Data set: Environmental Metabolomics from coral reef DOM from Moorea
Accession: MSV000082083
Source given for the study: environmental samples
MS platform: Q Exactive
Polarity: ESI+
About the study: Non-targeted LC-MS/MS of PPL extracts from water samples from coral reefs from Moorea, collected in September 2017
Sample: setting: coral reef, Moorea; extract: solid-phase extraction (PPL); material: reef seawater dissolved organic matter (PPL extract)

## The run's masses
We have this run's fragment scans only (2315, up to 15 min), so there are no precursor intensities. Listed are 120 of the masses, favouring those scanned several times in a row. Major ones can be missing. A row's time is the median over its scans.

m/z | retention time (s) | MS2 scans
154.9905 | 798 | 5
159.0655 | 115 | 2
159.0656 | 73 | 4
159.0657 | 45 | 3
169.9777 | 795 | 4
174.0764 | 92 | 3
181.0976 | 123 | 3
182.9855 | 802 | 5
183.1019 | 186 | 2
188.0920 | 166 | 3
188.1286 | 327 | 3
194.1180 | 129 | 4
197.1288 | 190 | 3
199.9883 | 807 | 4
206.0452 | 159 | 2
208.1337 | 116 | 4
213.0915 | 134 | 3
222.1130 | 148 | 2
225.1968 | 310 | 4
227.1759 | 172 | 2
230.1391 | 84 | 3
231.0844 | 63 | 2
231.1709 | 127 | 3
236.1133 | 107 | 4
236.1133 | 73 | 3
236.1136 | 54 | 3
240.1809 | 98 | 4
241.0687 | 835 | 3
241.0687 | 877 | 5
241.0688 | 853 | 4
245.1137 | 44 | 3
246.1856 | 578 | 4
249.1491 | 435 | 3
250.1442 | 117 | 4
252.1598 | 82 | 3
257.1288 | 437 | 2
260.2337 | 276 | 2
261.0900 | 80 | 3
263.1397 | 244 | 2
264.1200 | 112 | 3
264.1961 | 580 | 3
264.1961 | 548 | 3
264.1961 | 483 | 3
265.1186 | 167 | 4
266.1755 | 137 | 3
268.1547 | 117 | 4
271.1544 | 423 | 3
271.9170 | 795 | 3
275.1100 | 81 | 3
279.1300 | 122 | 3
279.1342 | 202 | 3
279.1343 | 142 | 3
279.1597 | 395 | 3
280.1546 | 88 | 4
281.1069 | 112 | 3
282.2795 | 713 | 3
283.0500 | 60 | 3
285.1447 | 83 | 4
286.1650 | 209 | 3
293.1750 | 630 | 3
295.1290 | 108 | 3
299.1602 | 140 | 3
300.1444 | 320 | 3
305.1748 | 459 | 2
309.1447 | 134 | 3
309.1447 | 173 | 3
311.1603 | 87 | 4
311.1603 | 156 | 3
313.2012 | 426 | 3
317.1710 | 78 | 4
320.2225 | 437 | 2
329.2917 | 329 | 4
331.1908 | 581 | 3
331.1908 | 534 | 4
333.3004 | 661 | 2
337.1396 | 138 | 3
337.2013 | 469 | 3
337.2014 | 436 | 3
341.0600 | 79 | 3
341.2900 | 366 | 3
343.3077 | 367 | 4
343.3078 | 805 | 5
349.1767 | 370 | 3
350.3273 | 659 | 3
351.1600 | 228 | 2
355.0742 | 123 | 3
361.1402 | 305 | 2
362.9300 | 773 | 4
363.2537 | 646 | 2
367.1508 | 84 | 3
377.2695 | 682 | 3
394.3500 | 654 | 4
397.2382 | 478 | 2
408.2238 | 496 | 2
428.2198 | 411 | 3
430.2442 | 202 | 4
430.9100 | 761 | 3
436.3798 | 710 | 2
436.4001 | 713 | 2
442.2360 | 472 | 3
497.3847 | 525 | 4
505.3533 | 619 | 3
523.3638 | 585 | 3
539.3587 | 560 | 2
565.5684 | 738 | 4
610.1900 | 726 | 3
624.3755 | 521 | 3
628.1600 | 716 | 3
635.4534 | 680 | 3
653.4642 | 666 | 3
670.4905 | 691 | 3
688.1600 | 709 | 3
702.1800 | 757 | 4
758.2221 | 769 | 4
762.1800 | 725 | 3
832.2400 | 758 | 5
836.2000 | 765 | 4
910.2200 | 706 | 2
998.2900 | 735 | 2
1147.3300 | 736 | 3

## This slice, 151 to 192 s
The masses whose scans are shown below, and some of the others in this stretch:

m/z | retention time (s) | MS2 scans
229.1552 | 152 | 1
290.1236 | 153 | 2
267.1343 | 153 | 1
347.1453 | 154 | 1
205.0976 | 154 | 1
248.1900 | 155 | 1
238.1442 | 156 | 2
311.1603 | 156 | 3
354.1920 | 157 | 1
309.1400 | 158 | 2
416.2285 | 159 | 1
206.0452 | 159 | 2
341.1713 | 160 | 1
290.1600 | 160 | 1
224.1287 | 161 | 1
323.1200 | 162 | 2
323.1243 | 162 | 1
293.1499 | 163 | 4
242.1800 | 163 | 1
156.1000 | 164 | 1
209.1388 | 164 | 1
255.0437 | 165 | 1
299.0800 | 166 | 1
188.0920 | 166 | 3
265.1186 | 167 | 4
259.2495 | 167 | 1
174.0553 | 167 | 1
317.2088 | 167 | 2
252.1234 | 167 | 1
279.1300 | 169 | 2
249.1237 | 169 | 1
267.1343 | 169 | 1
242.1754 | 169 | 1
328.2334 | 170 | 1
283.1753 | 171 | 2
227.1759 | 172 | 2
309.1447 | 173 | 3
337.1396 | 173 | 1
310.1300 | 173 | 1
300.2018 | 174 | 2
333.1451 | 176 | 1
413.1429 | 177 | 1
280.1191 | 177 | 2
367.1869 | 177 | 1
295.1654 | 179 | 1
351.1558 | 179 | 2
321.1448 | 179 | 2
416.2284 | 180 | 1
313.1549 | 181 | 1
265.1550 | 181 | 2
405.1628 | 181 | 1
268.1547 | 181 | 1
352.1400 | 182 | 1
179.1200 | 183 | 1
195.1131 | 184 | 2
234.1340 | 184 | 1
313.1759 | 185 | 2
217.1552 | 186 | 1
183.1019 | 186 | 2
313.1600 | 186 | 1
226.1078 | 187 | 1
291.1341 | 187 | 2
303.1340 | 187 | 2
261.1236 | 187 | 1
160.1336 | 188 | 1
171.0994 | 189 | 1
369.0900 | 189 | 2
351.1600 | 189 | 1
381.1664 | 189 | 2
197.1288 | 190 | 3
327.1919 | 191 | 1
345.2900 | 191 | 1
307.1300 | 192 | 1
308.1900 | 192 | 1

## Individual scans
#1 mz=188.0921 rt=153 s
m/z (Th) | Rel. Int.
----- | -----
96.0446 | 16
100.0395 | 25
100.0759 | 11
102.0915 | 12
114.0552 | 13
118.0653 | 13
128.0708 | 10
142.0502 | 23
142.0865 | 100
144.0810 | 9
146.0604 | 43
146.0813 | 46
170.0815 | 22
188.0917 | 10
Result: Ion C8H14NO4+, likely [M+H]+ of C8H13NO4; structure open.
Fragment ions: 188.0917: precursor | 170.0815: C8H12NO3+ (H2O lost) | 146.0813: C6H12NO3+ (C2H2O lost) | 142.0865: C7H12NO2+ (CH2O2 lost) | 142.0502: C6H8NO3+ (C2H6O lost) | 128.0708: C6H10NO2+ (C2H4O2 lost) | 114.0552: C5H8NO2+ (C3H6O2 lost) | 102.0915: C5H12NO+ (C3H2O3 lost) | 100.0759: C5H10NO+ (C3H4O3 lost) | 100.0395: C4H6NO2+ (C4H8O2 lost) | 96.0446: C5H6NO+ (C3H8O3 lost)

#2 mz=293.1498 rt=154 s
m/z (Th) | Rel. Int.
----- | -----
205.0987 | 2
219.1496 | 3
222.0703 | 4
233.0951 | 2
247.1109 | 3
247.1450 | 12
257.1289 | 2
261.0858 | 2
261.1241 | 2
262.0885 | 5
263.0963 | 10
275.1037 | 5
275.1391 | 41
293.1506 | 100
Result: Ion formula C15H21N2O4+; adduct and structure open.
Fragment ions: 293.1506: precursor | 275.1391: C15H19N2O3+ (H2O lost) | 261.1241: C14H17N2O3+ (CH4O lost) | 257.1289: C15H17N2O2+ (2 H2O lost) | 247.1450: C14H19N2O2+ (CH2O2 lost) | 219.1496: C13H19N2O+ (C2H2O3 lost)

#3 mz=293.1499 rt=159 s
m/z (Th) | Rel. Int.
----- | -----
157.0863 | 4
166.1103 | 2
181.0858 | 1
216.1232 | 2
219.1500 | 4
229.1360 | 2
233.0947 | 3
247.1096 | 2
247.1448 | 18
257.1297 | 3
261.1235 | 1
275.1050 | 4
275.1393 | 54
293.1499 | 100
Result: Ion formula C15H21N2O4+; adduct and structure open.
Fragment ions: 293.1499: precursor | 275.1393: C15H19N2O3+ (H2O lost) | 257.1297: C15H17N2O2+ (2 H2O lost) | 247.1448: C14H19N2O2+ (CH2O2 lost) | 219.1500: C13H19N2O+ (C2H2O3 lost) | 157.0863: C8H13O3+ (C7H8N2O lost)

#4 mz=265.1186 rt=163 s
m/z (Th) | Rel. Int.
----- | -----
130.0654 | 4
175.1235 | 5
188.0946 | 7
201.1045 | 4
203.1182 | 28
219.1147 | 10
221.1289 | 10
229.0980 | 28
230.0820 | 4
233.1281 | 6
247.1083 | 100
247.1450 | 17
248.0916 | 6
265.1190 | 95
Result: Ion C13H17N2O4+, likely [M+H]+ of C13H16N2O4; structure open.
Fragment ions: 265.1190: precursor | 248.0916: C13H14NO4+ (NH3 lost) | 247.1083: C13H15N2O3+ (H2O lost) | 229.0980: C13H13N2O2+ (2 H2O lost) | 221.1289: C12H17N2O2+ (CO2 lost) | 203.1182: C12H15N2O+ (CH2O3 lost) | 175.1235: C11H15N2+ (C2H2O4 lost)

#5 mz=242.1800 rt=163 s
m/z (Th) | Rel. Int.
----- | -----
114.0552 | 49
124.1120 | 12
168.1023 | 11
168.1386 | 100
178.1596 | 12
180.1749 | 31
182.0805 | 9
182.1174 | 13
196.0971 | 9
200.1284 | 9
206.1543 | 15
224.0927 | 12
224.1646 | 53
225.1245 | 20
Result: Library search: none. Formula: undetermined.

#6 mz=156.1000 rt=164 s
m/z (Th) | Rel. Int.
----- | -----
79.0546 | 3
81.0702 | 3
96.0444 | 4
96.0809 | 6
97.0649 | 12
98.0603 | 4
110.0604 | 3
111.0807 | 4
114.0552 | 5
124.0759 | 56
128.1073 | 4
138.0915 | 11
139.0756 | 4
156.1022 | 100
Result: Ion C8H14NO2+, likely [M+H]+ of C8H13NO2; structure open.
Fragment ions: 156.1022: precursor | 139.0756: C8H11O2+ (NH3 lost) | 138.0915: C8H12NO+ (H2O lost) | 128.1073: C7H14NO+ (CO lost) | 124.0759: C7H10NO+ (CH4O lost) | 114.0552: C5H8NO2+ (C3H6 lost) | 111.0807: C7H11O+ (CH3NO lost) | 110.0604: C6H8NO+ (C2H6O lost) | 98.0603: C5H8NO+ (C3H6O lost) | 97.0649: C6H9O+ (C2H5NO lost) | 96.0809: C6H10N+ (C2H4O2 lost) | 96.0444: C5H6NO+ (C3H8O lost) | 81.0702: C6H9+ (C2H5NO2 lost) | 79.0546: C6H7+ (C2H7NO2 lost)

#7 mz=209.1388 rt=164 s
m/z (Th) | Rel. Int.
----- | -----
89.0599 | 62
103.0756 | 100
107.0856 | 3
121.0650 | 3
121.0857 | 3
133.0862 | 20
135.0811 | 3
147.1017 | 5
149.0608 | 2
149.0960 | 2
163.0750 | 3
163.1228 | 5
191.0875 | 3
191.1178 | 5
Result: Ion C9H21O5+, likely [M+H]+ of C9H20O5; structure open.
Fragment ions: 147.1017: C7H15O3+ (C2H6O2 lost) | 133.0862: C6H13O3+ (C3H8O2 lost) | 103.0756: C5H11O2+ (C4H10O3 lost) | 89.0599: C4H9O2+ (C5H12O3 lost)
Ranked candidates for C9H20O5 [M+H]+: COCCOCCOCCOCCO, p=0.44 | something else, p=0.56

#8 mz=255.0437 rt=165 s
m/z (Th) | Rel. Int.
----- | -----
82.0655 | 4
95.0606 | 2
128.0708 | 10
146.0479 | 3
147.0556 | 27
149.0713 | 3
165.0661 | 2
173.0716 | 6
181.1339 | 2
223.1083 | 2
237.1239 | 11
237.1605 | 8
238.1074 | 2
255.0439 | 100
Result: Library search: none. Formula: undetermined. Low-mass fragments fit 128.0708 C6H10NO2+, 95.0606 C5H7N2+, 82.0655 C5H8N+.

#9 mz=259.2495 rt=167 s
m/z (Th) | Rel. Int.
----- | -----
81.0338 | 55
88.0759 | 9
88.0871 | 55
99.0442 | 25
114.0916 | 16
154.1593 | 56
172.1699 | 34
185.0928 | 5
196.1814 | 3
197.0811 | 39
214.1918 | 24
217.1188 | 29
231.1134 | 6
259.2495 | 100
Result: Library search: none. Candidate ion formulas, none certain: C13H31N4O+, score 0.16. Losses from the precursor: C2H7N to 214.1918. Low-mass fragments fit 172.1699 C10H22NO+, 154.1593 C10H20N+, 114.0916 C6H12NO+, 88.0871 C3H10N3+, 88.0759 C4H10NO+.

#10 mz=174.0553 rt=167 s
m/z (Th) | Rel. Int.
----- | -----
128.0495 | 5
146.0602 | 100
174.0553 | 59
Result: Ion C10H8NO2+, likely [M+H]+ of C10H7NO2; structure open.
Fragment ions: 174.0553: precursor | 146.0602: C9H8NO+ (CO lost) | 128.0495: C9H6N+ (CH2O2 lost)
Ranked candidates for C10H7NO2 [M+H]+: 2-quinolinecarboxylic acid, O=C(O)c1ccc2ccccc2n1, p=0.14 | something else, p=0.86

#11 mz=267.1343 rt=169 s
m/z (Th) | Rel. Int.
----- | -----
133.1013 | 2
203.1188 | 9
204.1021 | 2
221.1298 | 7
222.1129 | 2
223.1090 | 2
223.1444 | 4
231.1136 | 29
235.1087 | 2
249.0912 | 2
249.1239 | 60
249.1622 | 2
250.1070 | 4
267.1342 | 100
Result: Ion C13H19N2O4+, likely [M+H]+ of C13H18N2O4; structure open.
Fragment ions: 267.1342: precursor | 250.1070: C13H16NO4+ (NH3 lost) | 249.1239: C13H17N2O3+ (H2O lost) | 231.1136: C13H15N2O2+ (2 H2O lost) | 223.1444: C12H19N2O2+ (CO2 lost) | 221.1298: C12H17N2O2+ (CH2O2 lost) | 203.1188: C12H15N2O+ (CH2O2 + H2O lost)

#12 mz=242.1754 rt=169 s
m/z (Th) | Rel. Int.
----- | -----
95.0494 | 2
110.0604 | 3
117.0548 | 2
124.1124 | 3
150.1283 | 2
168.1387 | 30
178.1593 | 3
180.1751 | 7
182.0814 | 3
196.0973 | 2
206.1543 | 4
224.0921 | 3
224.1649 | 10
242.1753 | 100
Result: Ion C13H24NO3+, likely [M+H]+ of C13H23NO3; structure open.
Fragment ions: 242.1753: precursor | 224.1649: C13H22NO2+ (H2O lost) | 206.1543: C13H20NO+ (2 H2O lost) | 180.1751: C12H22N+ (CH2O3 lost) | 178.1593: C12H20N+ (CH2O2 + H2O lost) | 168.1387: C10H18NO+ (C3H6O2 lost) | 150.1283: C10H16N+ (C3H8O3 lost) | 124.1124: C8H14N+ (C5H10O3 lost) | 117.0548: C5H9O3+ (C8H15N lost) | 110.0604: C6H8NO+ (C7H16O2 lost) | 95.0494: C6H7O+ (C7H17NO2 lost)

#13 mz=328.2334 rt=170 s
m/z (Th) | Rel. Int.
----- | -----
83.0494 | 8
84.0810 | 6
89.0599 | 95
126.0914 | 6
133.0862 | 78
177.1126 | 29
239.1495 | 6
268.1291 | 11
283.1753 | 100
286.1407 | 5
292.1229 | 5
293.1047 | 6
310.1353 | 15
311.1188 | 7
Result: Ion C14H34NO7+, likely [M+NH4]+ of C14H30O7; structure open. Class: Organooxygen compounds.
Fragment ions: 283.1753: C12H27O7+ (C2H7N lost) | 239.1495: C10H23O6+ (C4H11NO lost) | 177.1126: C8H17O4+ | 133.0862: C6H13O3+ | 89.0599: C4H9O2+ | 83.0494: C5H7O+

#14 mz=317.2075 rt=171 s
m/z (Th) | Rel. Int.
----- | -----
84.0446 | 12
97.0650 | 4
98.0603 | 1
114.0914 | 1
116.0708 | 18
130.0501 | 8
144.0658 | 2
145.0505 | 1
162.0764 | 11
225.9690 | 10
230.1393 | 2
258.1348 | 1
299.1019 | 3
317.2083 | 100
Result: Ion formula C15H29N2O5+; adduct and structure open.
Fragment ions: 317.2083: precursor | 258.1348: C12H20NO5+ (C3H9N lost) | 230.1393: C11H20NO4+ (C4H9NO lost) | 162.0764: C6H12NO4+ (C9H17NO lost) | 145.0505: C6H9O4+ (C9H20N2O lost) | 144.0658: C6H10NO3+ (C9H19NO2 lost) | 130.0501: C5H8NO3+ (C10H21NO2 lost) | 116.0708: C5H10NO2+ | 114.0914: C6H12NO+ | 98.0603: C5H8NO+ | 97.0650: C6H9O+ | 84.0446: C4H6NO+

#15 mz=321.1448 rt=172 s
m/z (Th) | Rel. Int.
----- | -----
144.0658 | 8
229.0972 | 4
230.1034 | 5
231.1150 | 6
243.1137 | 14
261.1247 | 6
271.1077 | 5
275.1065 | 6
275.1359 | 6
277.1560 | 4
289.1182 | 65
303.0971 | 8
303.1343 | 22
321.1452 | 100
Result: Ion formula C16H21N2O5+; adduct and structure open.
Fragment ions: 321.1452: precursor | 303.1343: C16H19N2O4+ (H2O lost) | 289.1182: C15H17N2O4+ (CH4O lost) | 277.1560: C15H21N2O3+ (CO2 lost) | 271.1077: C15H15N2O3+ | 261.1247: C14H17N2O3+ (C2H4O2 lost) | 243.1137: C14H15N2O2+ (C2H6O3 lost) | 230.1034: C10H16NO5+ (C6H5N lost) | 229.0972: C13H13N2O2+ (C3H8O3 lost) | 144.0658: C6H10NO3+ (C10H11NO2 lost)

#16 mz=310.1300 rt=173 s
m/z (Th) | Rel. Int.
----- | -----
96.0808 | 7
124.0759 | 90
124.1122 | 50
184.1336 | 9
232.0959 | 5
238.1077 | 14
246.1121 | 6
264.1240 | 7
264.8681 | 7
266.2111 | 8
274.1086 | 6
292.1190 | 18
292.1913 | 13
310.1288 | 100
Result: Best ion formula, uncertain: C15H20NO6+.
Fragment ions: 310.1288: precursor | 292.1190: C15H18NO5+ (H2O lost) | 274.1086: C15H16NO4+ (2 H2O lost) | 264.1240: C14H18NO4+ (CH2O2 lost) | 246.1121: C14H16NO3+ (CH2O2 + H2O lost) | 238.1077: C12H16NO4+ (C3H4O2 lost) | 124.1122: C8H14N+ (C7H6O6 lost) | 124.0759: C7H10NO+ (C8H10O5 lost) | 96.0808: C6H10N+

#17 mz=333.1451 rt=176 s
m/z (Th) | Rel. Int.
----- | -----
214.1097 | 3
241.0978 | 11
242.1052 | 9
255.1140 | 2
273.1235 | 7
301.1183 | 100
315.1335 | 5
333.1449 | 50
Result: Ion formula C17H21N2O5+; adduct and structure open.
Fragment ions: 333.1449: precursor | 301.1183: C16H17N2O4+ (CH4O lost) | 273.1235: C15H17N2O3+ (C2H4O2 lost) | 241.0978: C14H13N2O2+ (C3H8O3 lost)

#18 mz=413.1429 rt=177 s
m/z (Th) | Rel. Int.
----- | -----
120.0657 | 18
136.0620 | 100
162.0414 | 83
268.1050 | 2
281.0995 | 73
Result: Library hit: N6-Threonylcarbamoyladenosine; C15H20N6O8; [M+H]+; C1(O)C(O)C(CO)OC1n1cnc2c(NC(=O)NC(C(=O)O)C(C)O)ncnc21. Stereochemistry is not determined. Compound class: Nucleosides, nucleotides, and analogues > Purine nucleosides.
Fragment ions: 281.0995: C10H13N6O4+ (C5H8O4 lost) | 162.0414: C6H4N5O+ | 136.0620: C5H6N5+ protonated adenine | 120.0657: C4H10NO3+

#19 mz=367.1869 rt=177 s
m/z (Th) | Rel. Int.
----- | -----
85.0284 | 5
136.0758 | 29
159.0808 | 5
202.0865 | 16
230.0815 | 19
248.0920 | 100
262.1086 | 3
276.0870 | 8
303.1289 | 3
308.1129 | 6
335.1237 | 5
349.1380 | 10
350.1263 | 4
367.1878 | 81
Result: Best ion formula, uncertain: C18H27N2O6+.
Fragment ions: 367.1878: precursor | 308.1129: C15H18NO6+ (C3H9N lost) | 248.0920: C13H14NO4+ (C5H13NO2 lost) | 202.0865: C12H12NO2+ (C6H15NO4 lost) | 159.0808: C11H11O+ | 136.0758: C8H10NO+ | 85.0284: C4H5O2+

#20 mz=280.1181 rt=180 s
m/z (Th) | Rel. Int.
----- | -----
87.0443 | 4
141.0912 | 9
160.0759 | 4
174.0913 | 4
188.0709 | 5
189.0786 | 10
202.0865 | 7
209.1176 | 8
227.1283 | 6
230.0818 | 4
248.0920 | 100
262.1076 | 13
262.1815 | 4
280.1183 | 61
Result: Ion formula C14H18NO5+; adduct and structure open.
Fragment ions: 280.1183: precursor | 262.1076: C14H16NO4+ (H2O lost) | 248.0920: C13H14NO4+ (CH4O lost) | 209.1176: C12H17O3+ (C2HNO2 lost) | 202.0865: C12H12NO2+ (C2H6O3 lost) | 188.0709: C11H10NO2+ (C3H8O3 lost) | 174.0913: C11H12NO+ (C3H6O4 lost) | 141.0912: C8H13O2+ (C6H5NO3 lost)

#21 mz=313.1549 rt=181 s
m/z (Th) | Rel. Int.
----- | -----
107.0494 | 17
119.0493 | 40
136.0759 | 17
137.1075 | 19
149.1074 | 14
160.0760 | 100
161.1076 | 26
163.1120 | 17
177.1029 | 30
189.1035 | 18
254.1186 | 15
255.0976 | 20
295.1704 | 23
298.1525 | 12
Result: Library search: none. Candidate ion formulas, none certain: C18H21N2O3+, score 0.21. Low-mass fragments fit 163.1120 C11H15O+, 161.1076 C10H13N2+, 149.1074 C9H13N2+, 137.1075 C8H13N2+, 136.0759 C8H10NO+, 107.0494 C7H7O+. Possible markers: 136.0759 (tyrosine immonium).

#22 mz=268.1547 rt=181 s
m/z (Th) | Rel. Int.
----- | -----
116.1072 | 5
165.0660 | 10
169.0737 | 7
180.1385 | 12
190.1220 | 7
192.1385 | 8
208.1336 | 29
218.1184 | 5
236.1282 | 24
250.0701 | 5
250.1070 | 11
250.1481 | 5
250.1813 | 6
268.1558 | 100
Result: Best ion formula, uncertain: C14H22NO4+.
Fragment ions: 268.1558: precursor | 236.1282: C13H18NO3+ (CH4O lost) | 218.1184: C13H16NO2+ | 208.1336: C12H18NO2+ (C2H4O2 lost) | 192.1385: C12H18NO+ (C2H4O3 lost) | 180.1385: C11H18NO+ (C3H4O3 lost) | 169.0737: C8H11NO3+• | 116.1072: C6H14NO+ (C8H8O3 lost)

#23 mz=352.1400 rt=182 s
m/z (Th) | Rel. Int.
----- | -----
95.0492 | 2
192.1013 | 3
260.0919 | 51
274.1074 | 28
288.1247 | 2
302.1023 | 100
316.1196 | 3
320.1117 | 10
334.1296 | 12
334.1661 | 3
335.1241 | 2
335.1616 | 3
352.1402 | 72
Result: Ion C17H22NO7+, likely [M+H]+ of C17H21NO7; structure open.
Fragment ions: 352.1402: precursor | 334.1296: C17H20NO6+ (H2O lost) | 302.1023: C16H16NO5+ | 274.1074: C15H16NO4+ (C2H6O3 lost) | 260.0919: C14H14NO4+ (C3H8O3 lost)

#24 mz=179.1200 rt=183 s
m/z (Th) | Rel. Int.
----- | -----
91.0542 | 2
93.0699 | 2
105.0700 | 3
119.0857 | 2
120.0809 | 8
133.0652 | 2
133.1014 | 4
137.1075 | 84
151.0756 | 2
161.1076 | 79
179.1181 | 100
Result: Ion formula C10H15N2O+; adduct and structure open.
Fragment ions: 179.1181: precursor | 161.1076: C10H13N2+ (H2O lost) | 137.1075: C8H13N2+ (C2H2O lost) | 120.0809: C8H10N+ (C2H5NO lost)

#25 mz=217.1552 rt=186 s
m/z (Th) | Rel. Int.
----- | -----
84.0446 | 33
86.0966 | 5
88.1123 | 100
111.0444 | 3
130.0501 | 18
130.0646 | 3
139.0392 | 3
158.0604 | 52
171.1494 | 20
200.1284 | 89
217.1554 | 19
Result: Ion C10H21N2O3+, likely [M+H]+ of C10H20N2O3; structure open. Class: Carboxylic acids and derivatives.
Fragment ions: 217.1554: precursor | 200.1284: C10H18NO3+ (NH3 lost) | 171.1494: C9H19N2O+ (CH2O2 lost) | 130.0501: C5H8NO3+ (C5H13N lost) | 88.1123: C5H14N+ (C5H7NO3 lost) | 86.0966: C5H12N+ (C5H9NO3 lost) | 84.0446: C4H6NO+ (C6H15NO2 lost)
Ranked candidates for C10H20N2O3 [M+H]+: 2-amino-5-oxo-5-(pentylamino)pentanoic acid, CCCCCNC(=O)CCC(N)C(=O)O, p=0.17 | CC(C)CCNC(=O)CCC(N)C(=O)O (in silico), p=0.08 | 2-amino-5-(2-methylbutylamino)-5-oxopentanoic acid, CCC(C)CNC(=O)CCC(N)C(=O)O (in silico), p=0.05 | something else, p=0.70

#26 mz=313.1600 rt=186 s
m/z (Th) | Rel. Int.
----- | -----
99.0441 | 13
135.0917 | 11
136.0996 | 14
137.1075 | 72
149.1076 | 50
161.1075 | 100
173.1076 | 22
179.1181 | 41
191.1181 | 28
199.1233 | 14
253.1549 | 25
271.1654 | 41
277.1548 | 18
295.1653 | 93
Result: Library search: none. Formula: undetermined. Low-mass fragments fit 161.1075 C10H13N2+, 149.1076 C9H13N2+, 137.1075 C8H13N2+, 135.0917 C8H11N2+, 99.0441 C5H7O2+.

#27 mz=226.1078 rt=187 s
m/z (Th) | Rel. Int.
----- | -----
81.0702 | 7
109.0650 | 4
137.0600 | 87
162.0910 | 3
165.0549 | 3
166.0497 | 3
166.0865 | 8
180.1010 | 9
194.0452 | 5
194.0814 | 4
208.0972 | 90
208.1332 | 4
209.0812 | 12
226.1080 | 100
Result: Ion C11H16NO4+, likely [M+H]+ of C11H15NO4; structure open.
Fragment ions: 226.1080: precursor | 209.0812: C11H13O4+ (NH3 lost) | 208.0972: C11H14NO3+ (H2O lost) | 194.0814: C10H12NO3+ (CH4O lost) | 166.0865: C9H12NO2+ (C2H4O2 lost) | 137.0600: C8H9O2+ (C3H7NO2 lost) | 109.0650: C7H9O+ (C4H7NO3 lost) | 81.0702: C6H9+ (C5H7NO4 lost)

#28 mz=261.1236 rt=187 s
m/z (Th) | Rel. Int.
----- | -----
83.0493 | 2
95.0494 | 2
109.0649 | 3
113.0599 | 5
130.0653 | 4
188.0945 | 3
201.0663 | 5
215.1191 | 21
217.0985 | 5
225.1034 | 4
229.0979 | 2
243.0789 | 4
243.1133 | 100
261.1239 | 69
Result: Ion formula C14H17N2O3+; adduct and structure open.
Fragment ions: 261.1239: precursor | 243.1133: C14H15N2O2+ (H2O lost) | 217.0985: C12H13N2O2+ (C2H4O lost) | 215.1191: C13H15N2O+ (CH2O2 lost) | 201.0663: C11H9N2O2+ (C3H8O lost) | 130.0653: C9H8N+ (C5H9NO3 lost) | 113.0599: C6H9O2+ (C8H8N2O lost)

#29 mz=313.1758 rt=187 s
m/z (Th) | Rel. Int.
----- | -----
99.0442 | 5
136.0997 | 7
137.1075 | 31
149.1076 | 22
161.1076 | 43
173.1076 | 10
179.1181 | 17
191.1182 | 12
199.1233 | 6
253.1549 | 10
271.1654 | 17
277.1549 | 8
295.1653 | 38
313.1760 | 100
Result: Ion C15H25N2O5+, likely [M+H]+ of C15H24N2O5; structure open. Class: Benzene and substituted derivatives.
Fragment ions: 313.1760: precursor | 295.1653: C15H23N2O4+ (H2O lost) | 277.1549: C15H21N2O3+ (2 H2O lost) | 271.1654: C13H23N2O4+ (C2H2O lost) | 253.1549: C13H21N2O3+ (C2H4O2 lost) | 199.1233: C13H15N2+ | 191.1182: C11H15N2O+ (C4H10O4 lost) | 179.1181: C10H15N2O+ (C5H10O4 lost) | 161.1076: C10H13N2+ (C5H12O5 lost) | 149.1076: C9H13N2+ (C6H12O5 lost) | 137.1075: C8H13N2+ (C7H12O5 lost) | 136.0997: C8H12N2+• | 99.0442: C5H7O2+
Ranked candidates for C15H24N2O5 [M+H]+: CC(=O)Nc1cc(C)c(C)cc1NCC(O)C(O)C(O)CO (in silico), p=0.21 | something else, p=0.79

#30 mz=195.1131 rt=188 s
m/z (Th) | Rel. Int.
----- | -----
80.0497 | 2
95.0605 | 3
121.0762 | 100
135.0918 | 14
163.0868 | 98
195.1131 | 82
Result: Ion formula C10H15N2O2+; adduct and structure open.
Fragment ions: 195.1131: precursor | 163.0868: C9H11N2O+ (CH4O lost) | 135.0918: C8H11N2+ (C2H4O2 lost) | 121.0762: C7H9N2+ (C3H6O2 lost)

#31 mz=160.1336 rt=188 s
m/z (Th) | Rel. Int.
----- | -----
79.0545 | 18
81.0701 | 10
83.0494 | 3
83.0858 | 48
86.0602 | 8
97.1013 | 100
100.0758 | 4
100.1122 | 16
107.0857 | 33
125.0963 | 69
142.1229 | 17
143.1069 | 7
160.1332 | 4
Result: Ion formula C8H18NO2+; adduct and structure open.
Fragment ions: 160.1332: precursor | 143.1069: C8H15O2+ (NH3 lost) | 142.1229: C8H16NO+ (H2O lost) | 125.0963: C8H13O+ (H2O + NH3 lost) | 107.0857: C8H11+ (2 H2O + NH3 lost) | 100.1122: C6H14N+ (C2H4O2 lost) | 100.0758: C5H10NO+ (C3H8O lost) | 97.1013: C7H13+ (CH5NO2 lost) | 86.0602: C4H8NO+ (C4H10O lost) | 83.0858: C6H11+ (C2H7NO2 lost) | 81.0701: C6H9+ | 79.0545: C6H7+

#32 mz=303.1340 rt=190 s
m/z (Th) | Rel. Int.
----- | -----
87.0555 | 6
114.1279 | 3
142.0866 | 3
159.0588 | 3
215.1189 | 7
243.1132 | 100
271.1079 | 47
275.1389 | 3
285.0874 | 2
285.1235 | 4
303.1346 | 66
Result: Ion formula C16H19N2O4+; adduct and structure open.
Fragment ions: 303.1346: precursor | 271.1079: C15H15N2O3+ (CH4O lost) | 243.1132: C14H15N2O2+ (C2H4O2 lost) | 215.1189: C13H15N2O+ (C3H4O3 lost) | 87.0555: C3H7N2O+

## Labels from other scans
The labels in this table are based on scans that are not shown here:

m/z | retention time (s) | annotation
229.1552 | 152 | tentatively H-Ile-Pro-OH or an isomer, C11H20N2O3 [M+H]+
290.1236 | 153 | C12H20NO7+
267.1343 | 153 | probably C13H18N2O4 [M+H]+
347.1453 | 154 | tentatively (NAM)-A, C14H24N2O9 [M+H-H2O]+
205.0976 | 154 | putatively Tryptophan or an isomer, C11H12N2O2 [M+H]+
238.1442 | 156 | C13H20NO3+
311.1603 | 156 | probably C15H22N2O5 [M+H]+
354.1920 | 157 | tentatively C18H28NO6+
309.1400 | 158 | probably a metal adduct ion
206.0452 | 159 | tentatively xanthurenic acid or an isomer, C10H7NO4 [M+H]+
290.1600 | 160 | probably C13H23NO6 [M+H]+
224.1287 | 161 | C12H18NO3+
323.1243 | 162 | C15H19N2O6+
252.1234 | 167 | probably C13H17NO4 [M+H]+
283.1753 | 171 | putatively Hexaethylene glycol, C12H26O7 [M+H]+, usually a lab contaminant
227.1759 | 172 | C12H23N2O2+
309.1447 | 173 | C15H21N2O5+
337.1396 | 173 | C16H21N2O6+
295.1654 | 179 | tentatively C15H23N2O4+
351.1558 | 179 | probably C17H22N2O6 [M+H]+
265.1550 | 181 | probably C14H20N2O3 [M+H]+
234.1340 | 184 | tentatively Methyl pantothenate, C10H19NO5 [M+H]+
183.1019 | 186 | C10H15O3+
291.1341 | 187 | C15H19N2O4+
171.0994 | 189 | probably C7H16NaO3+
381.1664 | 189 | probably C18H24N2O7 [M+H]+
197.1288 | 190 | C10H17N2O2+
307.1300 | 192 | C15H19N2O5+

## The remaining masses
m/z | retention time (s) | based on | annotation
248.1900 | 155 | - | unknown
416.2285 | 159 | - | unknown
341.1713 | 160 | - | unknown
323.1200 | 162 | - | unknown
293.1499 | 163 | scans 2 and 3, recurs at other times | C15H21N2O4+ (perhaps background, or a peak's tail)
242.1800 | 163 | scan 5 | unknown
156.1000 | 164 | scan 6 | probably C8H13NO2 [M+H]+
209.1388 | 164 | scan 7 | probably C9H20O5 [M+H]+
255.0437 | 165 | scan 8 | unknown
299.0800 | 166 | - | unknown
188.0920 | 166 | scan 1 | probably C8H13NO4 [M+H]+
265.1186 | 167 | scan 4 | probably C13H16N2O4 [M+H]+
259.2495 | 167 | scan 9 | unknown
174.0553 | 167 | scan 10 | probably C10H7NO2 [M+H]+
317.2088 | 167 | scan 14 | C15H29N2O5+
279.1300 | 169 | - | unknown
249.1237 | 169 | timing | probably [M+H-H2O]+ of the molecule that gives 267.1343 (C13H18N2O4)
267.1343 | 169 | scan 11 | probably C13H18N2O4 [M+H]+
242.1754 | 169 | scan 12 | probably C13H23NO3 [M+H]+
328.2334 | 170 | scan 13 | probably C14H30O7 [M+NH4]+
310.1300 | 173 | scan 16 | tentatively C15H20NO6+
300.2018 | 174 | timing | probably [M+NH4]+ of the molecule that gives 283.1753 (putatively Hexaethylene glycol), usually a lab contaminant
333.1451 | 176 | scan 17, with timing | probably [M+H-H2O]+ of the molecule that gives 351.1558 (C17H22N2O6)
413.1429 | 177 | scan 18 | putatively N6-Threonylcarbamoyladenosine, C15H20N6O8 [M+H]+
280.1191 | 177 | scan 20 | C14H18NO5+
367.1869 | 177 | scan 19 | tentatively C18H27N2O6+
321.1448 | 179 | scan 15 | C16H21N2O5+
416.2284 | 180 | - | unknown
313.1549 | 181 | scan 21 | unknown
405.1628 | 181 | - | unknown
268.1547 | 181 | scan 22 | tentatively C14H22NO4+
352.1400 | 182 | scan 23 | probably C17H21NO7 [M+H]+
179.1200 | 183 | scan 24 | C10H15N2O+
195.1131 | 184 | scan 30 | C10H15N2O2+
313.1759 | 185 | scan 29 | probably C15H24N2O5 [M+H]+
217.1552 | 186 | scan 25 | probably C10H20N2O3 [M+H]+
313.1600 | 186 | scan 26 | unknown
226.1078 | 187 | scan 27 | probably C11H15NO4 [M+H]+
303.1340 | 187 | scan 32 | C16H19N2O4+
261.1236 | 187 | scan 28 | C14H17N2O3+
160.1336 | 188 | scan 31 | C8H18NO2+
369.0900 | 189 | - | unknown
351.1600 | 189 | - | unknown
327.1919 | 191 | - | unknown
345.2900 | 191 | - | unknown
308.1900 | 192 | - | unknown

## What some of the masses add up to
- At 169 s, 2 masses probably come from one molecule, C13H18N2O4: 267.1343 [M+H]+ and 249.1237 [M+H-H2O]+.
- At 171 s, 2 masses probably come from one molecule, putatively Hexaethylene glycol (C12H26O7), usually a lab contaminant: 283.1753 [M+H]+ and 300.2018 [M+NH4]+.
- At 179 s, 2 masses probably come from one molecule, C17H22N2O6: 351.1558 [M+H]+ and 333.1451 [M+H-H2O]+.